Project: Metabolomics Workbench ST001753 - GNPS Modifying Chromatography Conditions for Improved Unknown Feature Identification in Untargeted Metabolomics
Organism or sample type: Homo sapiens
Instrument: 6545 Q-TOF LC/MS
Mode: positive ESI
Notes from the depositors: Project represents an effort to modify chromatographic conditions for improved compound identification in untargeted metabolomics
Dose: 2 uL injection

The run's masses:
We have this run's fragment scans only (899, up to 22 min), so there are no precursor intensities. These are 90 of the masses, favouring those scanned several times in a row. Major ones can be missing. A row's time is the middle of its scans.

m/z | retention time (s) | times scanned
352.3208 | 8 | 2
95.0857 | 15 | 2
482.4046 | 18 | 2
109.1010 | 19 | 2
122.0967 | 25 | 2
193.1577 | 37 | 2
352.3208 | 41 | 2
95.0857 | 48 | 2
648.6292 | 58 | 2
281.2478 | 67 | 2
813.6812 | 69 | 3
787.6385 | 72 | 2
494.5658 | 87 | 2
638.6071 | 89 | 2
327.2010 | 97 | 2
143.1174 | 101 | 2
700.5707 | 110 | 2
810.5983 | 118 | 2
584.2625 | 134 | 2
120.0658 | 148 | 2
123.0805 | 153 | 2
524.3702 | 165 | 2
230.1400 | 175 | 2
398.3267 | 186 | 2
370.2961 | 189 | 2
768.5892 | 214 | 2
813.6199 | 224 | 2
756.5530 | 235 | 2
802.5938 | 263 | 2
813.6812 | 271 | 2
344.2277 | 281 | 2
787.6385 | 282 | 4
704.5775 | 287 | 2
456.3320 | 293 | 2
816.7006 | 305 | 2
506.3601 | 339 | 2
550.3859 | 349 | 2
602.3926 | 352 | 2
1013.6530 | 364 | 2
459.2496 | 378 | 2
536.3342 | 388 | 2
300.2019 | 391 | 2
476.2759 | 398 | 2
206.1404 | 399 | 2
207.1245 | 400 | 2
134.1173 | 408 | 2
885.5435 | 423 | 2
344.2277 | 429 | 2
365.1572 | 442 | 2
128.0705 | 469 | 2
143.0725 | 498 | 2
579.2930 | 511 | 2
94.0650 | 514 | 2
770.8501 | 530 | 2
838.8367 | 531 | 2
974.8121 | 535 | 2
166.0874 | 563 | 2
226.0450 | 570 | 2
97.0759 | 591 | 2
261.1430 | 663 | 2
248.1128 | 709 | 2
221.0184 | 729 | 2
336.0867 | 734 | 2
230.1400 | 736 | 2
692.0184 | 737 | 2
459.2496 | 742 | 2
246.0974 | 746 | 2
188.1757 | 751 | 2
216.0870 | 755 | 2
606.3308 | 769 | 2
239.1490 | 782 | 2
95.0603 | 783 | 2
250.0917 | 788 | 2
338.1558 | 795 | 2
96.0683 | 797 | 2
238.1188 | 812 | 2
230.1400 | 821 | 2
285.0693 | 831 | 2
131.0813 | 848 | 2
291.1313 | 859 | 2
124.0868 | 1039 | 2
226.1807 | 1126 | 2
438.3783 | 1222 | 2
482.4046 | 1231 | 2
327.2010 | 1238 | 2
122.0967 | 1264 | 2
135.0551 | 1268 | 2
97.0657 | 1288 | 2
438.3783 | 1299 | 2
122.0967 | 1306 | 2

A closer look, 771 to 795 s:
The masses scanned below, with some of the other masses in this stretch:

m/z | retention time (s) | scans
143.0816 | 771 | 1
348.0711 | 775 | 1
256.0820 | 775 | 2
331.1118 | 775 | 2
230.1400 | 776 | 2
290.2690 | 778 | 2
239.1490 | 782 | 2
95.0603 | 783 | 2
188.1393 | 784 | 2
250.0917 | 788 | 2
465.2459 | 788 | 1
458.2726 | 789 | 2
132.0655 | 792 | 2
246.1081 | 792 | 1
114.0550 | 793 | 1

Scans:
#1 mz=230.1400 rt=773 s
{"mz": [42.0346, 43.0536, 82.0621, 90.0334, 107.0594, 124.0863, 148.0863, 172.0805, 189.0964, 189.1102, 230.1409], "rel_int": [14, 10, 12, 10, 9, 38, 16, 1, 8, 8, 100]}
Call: The ion is C12H16N5+. Confidence 0.94. Class: Diazines.
Fragment ions: m/z 230.1409 precursor; m/z 148.0863 C8H10N3+ (loss of C4H6N2); m/z 124.0863 C6H10N3+ (loss of C6H6N2); m/z 107.0594 C6H7N2+ (loss of C6H9N3); m/z 90.0334 C6H4N+ (loss of C6H12N4); m/z 43.0536 C3H7+ (loss of C9H9N5); m/z 42.0346 C2H4N+ (loss of C10H12N4)

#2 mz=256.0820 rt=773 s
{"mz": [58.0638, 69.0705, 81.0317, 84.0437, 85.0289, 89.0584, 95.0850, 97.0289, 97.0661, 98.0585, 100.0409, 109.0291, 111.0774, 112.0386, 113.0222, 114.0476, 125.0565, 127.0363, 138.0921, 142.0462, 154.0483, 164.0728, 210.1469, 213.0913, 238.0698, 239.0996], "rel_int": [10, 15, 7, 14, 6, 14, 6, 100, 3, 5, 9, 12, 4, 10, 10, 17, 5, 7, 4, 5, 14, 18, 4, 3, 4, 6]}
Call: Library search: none. Tentative formulas, best first: C11H14NO6+, score 0.23. By mass alone: 97.0289 C5H5O2+, 95.0850 C7H11+, 85.0289 C4H5O2+.

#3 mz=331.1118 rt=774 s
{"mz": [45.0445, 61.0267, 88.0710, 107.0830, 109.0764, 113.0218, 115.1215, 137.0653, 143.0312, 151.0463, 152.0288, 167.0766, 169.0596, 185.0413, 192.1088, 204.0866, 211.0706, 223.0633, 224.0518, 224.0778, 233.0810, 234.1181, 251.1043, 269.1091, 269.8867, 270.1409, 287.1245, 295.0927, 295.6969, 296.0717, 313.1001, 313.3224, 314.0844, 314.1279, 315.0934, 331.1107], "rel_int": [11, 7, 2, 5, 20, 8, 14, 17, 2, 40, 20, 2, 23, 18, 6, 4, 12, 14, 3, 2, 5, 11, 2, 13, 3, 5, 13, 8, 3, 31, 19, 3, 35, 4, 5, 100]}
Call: Ion formula probably C11H20N2NaO8+. Another ion of the same compound would help confirm this.

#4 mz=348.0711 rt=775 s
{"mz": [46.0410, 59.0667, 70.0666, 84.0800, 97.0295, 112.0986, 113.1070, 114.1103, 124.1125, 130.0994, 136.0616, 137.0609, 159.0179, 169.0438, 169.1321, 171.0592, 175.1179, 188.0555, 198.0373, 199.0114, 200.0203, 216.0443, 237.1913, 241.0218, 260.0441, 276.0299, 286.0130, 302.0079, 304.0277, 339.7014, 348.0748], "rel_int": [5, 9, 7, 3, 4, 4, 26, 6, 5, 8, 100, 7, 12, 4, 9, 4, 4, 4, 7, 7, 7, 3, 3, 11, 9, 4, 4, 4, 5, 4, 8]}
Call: Ion formula probably C10H15N5O7P+. Confidence 0.68.
Structure candidates for C10H14N5O7P [M+H]+, most likely first: 0.26 adenosine 5'-monophosphate, Nc1ncnc2c1ncn2C1OC(COP(=O)(O)O)C(O)C1O; 0.74 other
Fragment ions: m/z 241.0218 C5H10N2O7P+ (loss of C5H5N3); m/z 199.0114 C3H8N2O6P+ (loss of C7H7N3O); m/z 136.0616 C5H6N5+; m/z 124.1125 C8H14N+; m/z 113.1070 C6H13N2+

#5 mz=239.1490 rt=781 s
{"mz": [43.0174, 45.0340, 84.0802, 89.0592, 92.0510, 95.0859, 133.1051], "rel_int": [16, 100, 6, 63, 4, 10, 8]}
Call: [M+H]+ of C10H22O6; a weak lead is pentaethylene glycol, OCCOCCOCCOCCOCCO or something close to it. Confidence 0.51.
Structure candidates for C10H22O6 [M+H]+, most likely first: 0.25 pentaethylene glycol, OCCOCCOCCOCCOCCO; 0.75 other
Fragment ions: m/z 95.0859 C7H11+; m/z 89.0592 C4H9O2+ (loss of C6H14O4); m/z 45.0340 C2H5O+ (loss of C8H18O5); m/z 43.0174 C2H3O+

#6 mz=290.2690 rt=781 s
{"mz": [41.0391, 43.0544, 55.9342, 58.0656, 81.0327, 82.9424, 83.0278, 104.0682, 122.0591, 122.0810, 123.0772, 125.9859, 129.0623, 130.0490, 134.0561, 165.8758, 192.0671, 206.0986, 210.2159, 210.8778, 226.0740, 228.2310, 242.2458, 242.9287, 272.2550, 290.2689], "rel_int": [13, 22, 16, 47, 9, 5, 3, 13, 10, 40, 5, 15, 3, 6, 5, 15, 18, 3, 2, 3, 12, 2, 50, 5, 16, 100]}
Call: Likely formula C16H35NO3 ([M+H]+, ion C16H36NO3+).

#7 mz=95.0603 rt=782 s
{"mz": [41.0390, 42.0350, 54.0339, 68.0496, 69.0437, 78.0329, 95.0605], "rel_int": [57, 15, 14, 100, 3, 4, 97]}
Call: Likely formula C5H6N2 ([M+H]+, ion C5H7N2+). Confidence 0.99.
Fragment ions: m/z 95.0605 precursor; m/z 68.0496 C4H6N+ (loss of HCN); m/z 54.0339 C3H4N+ (loss of C2H3N); m/z 41.0390 C3H5+ (loss of C2H2N2)

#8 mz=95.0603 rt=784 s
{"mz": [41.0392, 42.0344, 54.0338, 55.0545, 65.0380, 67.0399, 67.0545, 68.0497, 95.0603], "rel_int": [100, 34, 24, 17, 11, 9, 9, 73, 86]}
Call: Likely formula C5H6N2 ([M+H]+, ion C5H7N2+). Confidence 0.99.
Fragment ions: m/z 95.0603 precursor; m/z 68.0497 C4H6N+ (loss of HCN); m/z 55.0545 C4H7+ (loss of CN2); m/z 54.0338 C3H4N+ (loss of C2H3N); m/z 42.0344 C2H4N+ (loss of C3H3N); m/z 41.0392 C3H5+ (loss of C2H2N2)

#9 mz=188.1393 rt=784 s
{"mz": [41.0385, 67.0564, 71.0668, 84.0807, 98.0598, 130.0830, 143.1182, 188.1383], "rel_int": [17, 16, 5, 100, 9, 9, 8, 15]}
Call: Likely formula C8H17N3O2 ([M+H]+, ion C8H18N3O2+). Confidence 0.94. Class: Carboxylic acids and derivatives.
Fragment ions: m/z 188.1383 precursor; m/z 143.1182 C7H15N2O+ (loss of CH3NO); m/z 98.0598 C5H8NO+ (loss of C3H10N2O); m/z 84.0807 C5H10N+ (loss of C3H8N2O2); m/z 41.0385 C3H5+ (loss of C5H13N3O2)

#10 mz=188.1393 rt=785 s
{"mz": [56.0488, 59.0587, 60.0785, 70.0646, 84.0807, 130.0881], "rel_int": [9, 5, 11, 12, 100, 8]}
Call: The ion is C8H18N3O2+. Confidence 1.00. Class: Carboxylic acids and derivatives.
Structure candidates for C8H17N3O2 [M+H]+, most likely first: 0.21 NIL, CC(=N)NCCCCC(N)C(=O)O; 0.79 other
Fragment ions: m/z 84.0807 C5H10N+ (loss of C3H8N2O2); m/z 70.0646 C4H8N+ (loss of C4H10N2O2); m/z 56.0488 C3H6N+ (loss of C5H12N2O2)

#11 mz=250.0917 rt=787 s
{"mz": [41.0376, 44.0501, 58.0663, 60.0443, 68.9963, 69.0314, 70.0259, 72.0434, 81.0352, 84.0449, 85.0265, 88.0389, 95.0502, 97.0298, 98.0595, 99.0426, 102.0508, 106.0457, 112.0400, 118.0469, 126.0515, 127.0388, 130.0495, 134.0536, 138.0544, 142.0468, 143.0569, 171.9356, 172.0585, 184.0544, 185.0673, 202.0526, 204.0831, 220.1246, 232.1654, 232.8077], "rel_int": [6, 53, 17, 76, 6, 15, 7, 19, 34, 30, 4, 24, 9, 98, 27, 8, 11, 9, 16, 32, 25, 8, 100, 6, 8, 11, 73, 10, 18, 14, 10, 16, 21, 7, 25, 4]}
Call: The ion is C9H16NO7+. Confidence 0.94.
Fragment ions: m/z 185.0673 C8H11NO4+•; m/z 138.0544 C7H8NO2+; m/z 130.0495 C5H8NO3+ (loss of C4H8O4); m/z 127.0388 C6H7O3+ (loss of C3H9NO4); m/z 112.0400 C5H6NO2+ (loss of C4H10O5); m/z 98.0595 C5H8NO+ (loss of C4H8O6); m/z 88.0389 C3H6NO2+ (loss of C6H10O5); m/z 84.0449 C4H6NO+ (loss of C5H10O6); m/z 72.0434 C3H6NO+ (loss of C6H10O6); m/z 68.9963 C3HO2+ (loss of C6H15NO5); m/z 60.0443 C2H6NO+ (loss of C7H10O6); m/z 44.0501 C2H6N+; m/z 41.0376 C3H5+

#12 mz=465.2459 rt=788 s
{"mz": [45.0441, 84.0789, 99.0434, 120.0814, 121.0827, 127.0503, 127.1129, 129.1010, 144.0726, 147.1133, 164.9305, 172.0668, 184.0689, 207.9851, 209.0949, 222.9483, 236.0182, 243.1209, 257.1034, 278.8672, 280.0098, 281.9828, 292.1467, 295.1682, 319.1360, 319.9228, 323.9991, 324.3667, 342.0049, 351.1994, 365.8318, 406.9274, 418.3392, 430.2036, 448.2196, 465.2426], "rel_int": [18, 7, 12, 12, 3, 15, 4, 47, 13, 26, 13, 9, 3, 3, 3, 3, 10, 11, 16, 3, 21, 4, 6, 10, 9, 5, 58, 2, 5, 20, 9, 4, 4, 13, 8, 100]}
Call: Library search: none. Formula: undetermined. Precursor loses NH3 to 448.2196. By mass alone: 147.1133 C6H15N2O2+, 127.0503 C5H7N2O2+, 120.0814 C8H10N+. Commonly read as 120.0814 (phenylalanine immonium), though other structures fit.

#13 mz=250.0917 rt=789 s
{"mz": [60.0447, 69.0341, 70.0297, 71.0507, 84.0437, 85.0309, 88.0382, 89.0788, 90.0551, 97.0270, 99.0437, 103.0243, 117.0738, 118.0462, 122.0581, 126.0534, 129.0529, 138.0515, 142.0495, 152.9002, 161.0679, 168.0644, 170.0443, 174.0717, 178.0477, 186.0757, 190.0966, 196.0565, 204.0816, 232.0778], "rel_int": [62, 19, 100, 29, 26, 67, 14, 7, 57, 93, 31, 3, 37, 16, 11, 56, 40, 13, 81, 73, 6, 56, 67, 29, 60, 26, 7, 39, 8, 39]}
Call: Ion formula probably C9H16NO7+.

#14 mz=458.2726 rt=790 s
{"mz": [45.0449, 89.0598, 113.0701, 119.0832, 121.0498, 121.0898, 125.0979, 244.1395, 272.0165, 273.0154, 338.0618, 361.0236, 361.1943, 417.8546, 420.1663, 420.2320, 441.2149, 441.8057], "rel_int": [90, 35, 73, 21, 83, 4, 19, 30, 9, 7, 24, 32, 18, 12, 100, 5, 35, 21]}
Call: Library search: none. Formula: undetermined. By mass alone: 121.0498 C4H9O4+, 89.0598 C4H9O2+. Commonly read as 89.0598 (polyethylene glycol unit), though other structures fit.

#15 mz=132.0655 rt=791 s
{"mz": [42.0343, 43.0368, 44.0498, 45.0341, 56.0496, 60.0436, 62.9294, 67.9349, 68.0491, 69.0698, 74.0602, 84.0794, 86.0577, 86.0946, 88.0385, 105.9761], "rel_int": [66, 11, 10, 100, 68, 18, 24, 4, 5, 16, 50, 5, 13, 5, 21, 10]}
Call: Likely formula C5H9NO3 ([M+H]+, ion C5H10NO3+). Confidence 0.89.
Structure candidates for C5H9NO3 [M+H]+, most likely first: 0.06 3-(2-hydroxyethyl)-1,3-oxazolidin-5-one, O=C1CN(CCO)CO1; 0.06 2-(1,3-oxazolidin-3-yl)acetic acid, O=C(O)CN1CCOC1; 0.88 other
Fragment ions: m/z 88.0385 C3H6NO2+ (loss of C2H4O); m/z 74.0602 C3H8NO+ (loss of C2H2O2); m/z 68.0491 C4H6N+ (loss of CH2O2 + H2O); m/z 60.0436 C2H6NO+ (loss of C3H4O2); m/z 56.0496 C3H6N+ (loss of C2H4O3); m/z 45.0341 C2H5O+ (loss of C3H5NO2); m/z 44.0498 C2H6N+ (loss of C3H4O3); m/z 42.0343 C2H4N+ (loss of C3H6O3)

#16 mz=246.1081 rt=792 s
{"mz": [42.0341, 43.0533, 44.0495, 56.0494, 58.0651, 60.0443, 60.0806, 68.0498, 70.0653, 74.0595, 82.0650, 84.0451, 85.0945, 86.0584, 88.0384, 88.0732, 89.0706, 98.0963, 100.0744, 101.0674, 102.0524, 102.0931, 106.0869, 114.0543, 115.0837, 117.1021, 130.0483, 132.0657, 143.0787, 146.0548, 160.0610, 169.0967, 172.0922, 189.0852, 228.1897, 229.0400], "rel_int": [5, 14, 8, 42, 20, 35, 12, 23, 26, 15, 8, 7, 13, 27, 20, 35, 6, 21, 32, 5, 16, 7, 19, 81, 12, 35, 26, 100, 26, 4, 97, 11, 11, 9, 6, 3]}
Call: Ion formula probably C9H16N3O5+. Confidence 0.51. Class: Carboxylic acids and derivatives.
Structure candidates for C9H15N3O5 [M+H]+, most likely first: 0.15 Asparaginyl-Hydroxyproline, NC(=O)CC(N)C(=O)N1CC(O)CC1C(=O)O; 0.85 other
Fragment ions: m/z 169.0967 C8H13N2O2+ (loss of CH3NO3); m/z 160.0610 C6H10NO4+ (loss of C3H6N2O); m/z 132.0657 C5H10NO3+ (loss of C4H6N2O2); m/z 117.1021 C5H13N2O+ (loss of C4H3NO4); m/z 114.0543 C5H8NO2+ (loss of C4H8N2O3); m/z 106.0869 C4H12NO2+ (loss of C5H4N2O3); m/z 98.0963 C6H12N+ (loss of C3H4N2O5); m/z 89.0706 C3H9N2O+ (loss of C6H7NO4); m/z 88.0384 C3H6NO2+ (loss of C6H10N2O3); m/z 84.0451 C4H6NO+ (loss of C5H10N2O4); m/z 82.0650 C5H8N+ (loss of C4H8N2O5); m/z 74.0595 C3H8NO+ (loss of C6H8N2O4); m/z 70.0653 C4H8N+ (loss of C5H8N2O5); m/z 68.0498 C4H6N+ (loss of C5H10N2O5); m/z 60.0806 C3H10N+ (loss of C6H6N2O5); m/z 60.0443 C2H6NO+ (loss of C7H10N2O4); m/z 58.0651 C3H8N+ (loss of C6H8N2O5); m/z 56.0494 C3H6N+ (loss of C6H10N2O5); m/z 44.0495 C2H6N+; m/z 43.0533 C3H7+; m/z 42.0341 C2H4N+

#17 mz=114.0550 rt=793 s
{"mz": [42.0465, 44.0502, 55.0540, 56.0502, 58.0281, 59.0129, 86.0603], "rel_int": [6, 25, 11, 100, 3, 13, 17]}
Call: Appears at about the same time as scan 15, and together they fit one molecule, C5H9NO3, as [M+H]+ there and [M+H-H2O]+ here. So this ion is probably C5H8NO2+.
Fragment ions: m/z 86.0603 C4H8NO+ (loss of CO); m/z 59.0129 C2H3O2+ (loss of C3H5N); m/z 56.0502 C3H6N+ (loss of C2H2O2); m/z 55.0540 C4H7+ (loss of CHNO2); m/z 44.0502 C2H6N+ (loss of C3H2O2)

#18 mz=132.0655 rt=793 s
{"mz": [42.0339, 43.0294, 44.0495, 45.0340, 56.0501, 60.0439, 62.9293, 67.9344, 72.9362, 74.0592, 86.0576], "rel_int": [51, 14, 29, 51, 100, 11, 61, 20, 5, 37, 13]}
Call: Likely formula C5H9NO3 ([M+H]+, ion C5H10NO3+). Confidence 0.88.
Structure candidates for C5H9NO3 [M+H]+, most likely first: 0.05 3-(2-hydroxyethyl)-1,3-oxazolidin-5-one, O=C1CN(CCO)CO1; 0.05 2-(1,3-oxazolidin-3-yl)acetic acid, O=C(O)CN1CCOC1; 0.90 other
Fragment ions: m/z 74.0592 C3H8NO+ (loss of C2H2O2); m/z 60.0439 C2H6NO+ (loss of C3H4O2); m/z 56.0501 C3H6N+ (loss of C2H4O3); m/z 45.0340 C2H5O+ (loss of C3H5NO2); m/z 44.0495 C2H6N+ (loss of C3H4O3); m/z 42.0339 C2H4N+ (loss of C3H6O3)

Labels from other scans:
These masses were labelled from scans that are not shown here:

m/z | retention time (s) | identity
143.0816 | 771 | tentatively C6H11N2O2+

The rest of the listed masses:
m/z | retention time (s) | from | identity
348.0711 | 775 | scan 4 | tentatively C10H15N5O7P+
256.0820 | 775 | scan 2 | unlabelled
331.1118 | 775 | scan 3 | tentatively C11H20N2NaO8+
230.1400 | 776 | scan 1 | C12H16N5+
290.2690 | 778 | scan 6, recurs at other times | probably C16H35NO3 [M+H]+ (perhaps background, or a peak's tail)
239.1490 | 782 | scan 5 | tentatively pentaethylene glycol or an isomer, C10H22O6 [M+H]+, usually a lab contaminant
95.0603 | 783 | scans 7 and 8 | probably C5H6N2 [M+H]+
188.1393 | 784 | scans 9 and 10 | probably C8H17N3O2 [M+H]+
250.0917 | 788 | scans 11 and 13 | C9H16NO7+
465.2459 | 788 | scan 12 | unlabelled
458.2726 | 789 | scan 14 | unlabelled
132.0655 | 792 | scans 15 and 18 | probably C5H9NO3 [M+H]+
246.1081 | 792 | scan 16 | tentatively C9H16N3O5+
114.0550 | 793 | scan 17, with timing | probably [M+H-H2O]+ of the molecule that gives 132.0655 (C5H9NO3)

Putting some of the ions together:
- At 792 s, 2 masses probably come from one molecule, C5H9NO3: 132.0655 [M+H]+ and 114.0550 [M+H-H2O]+.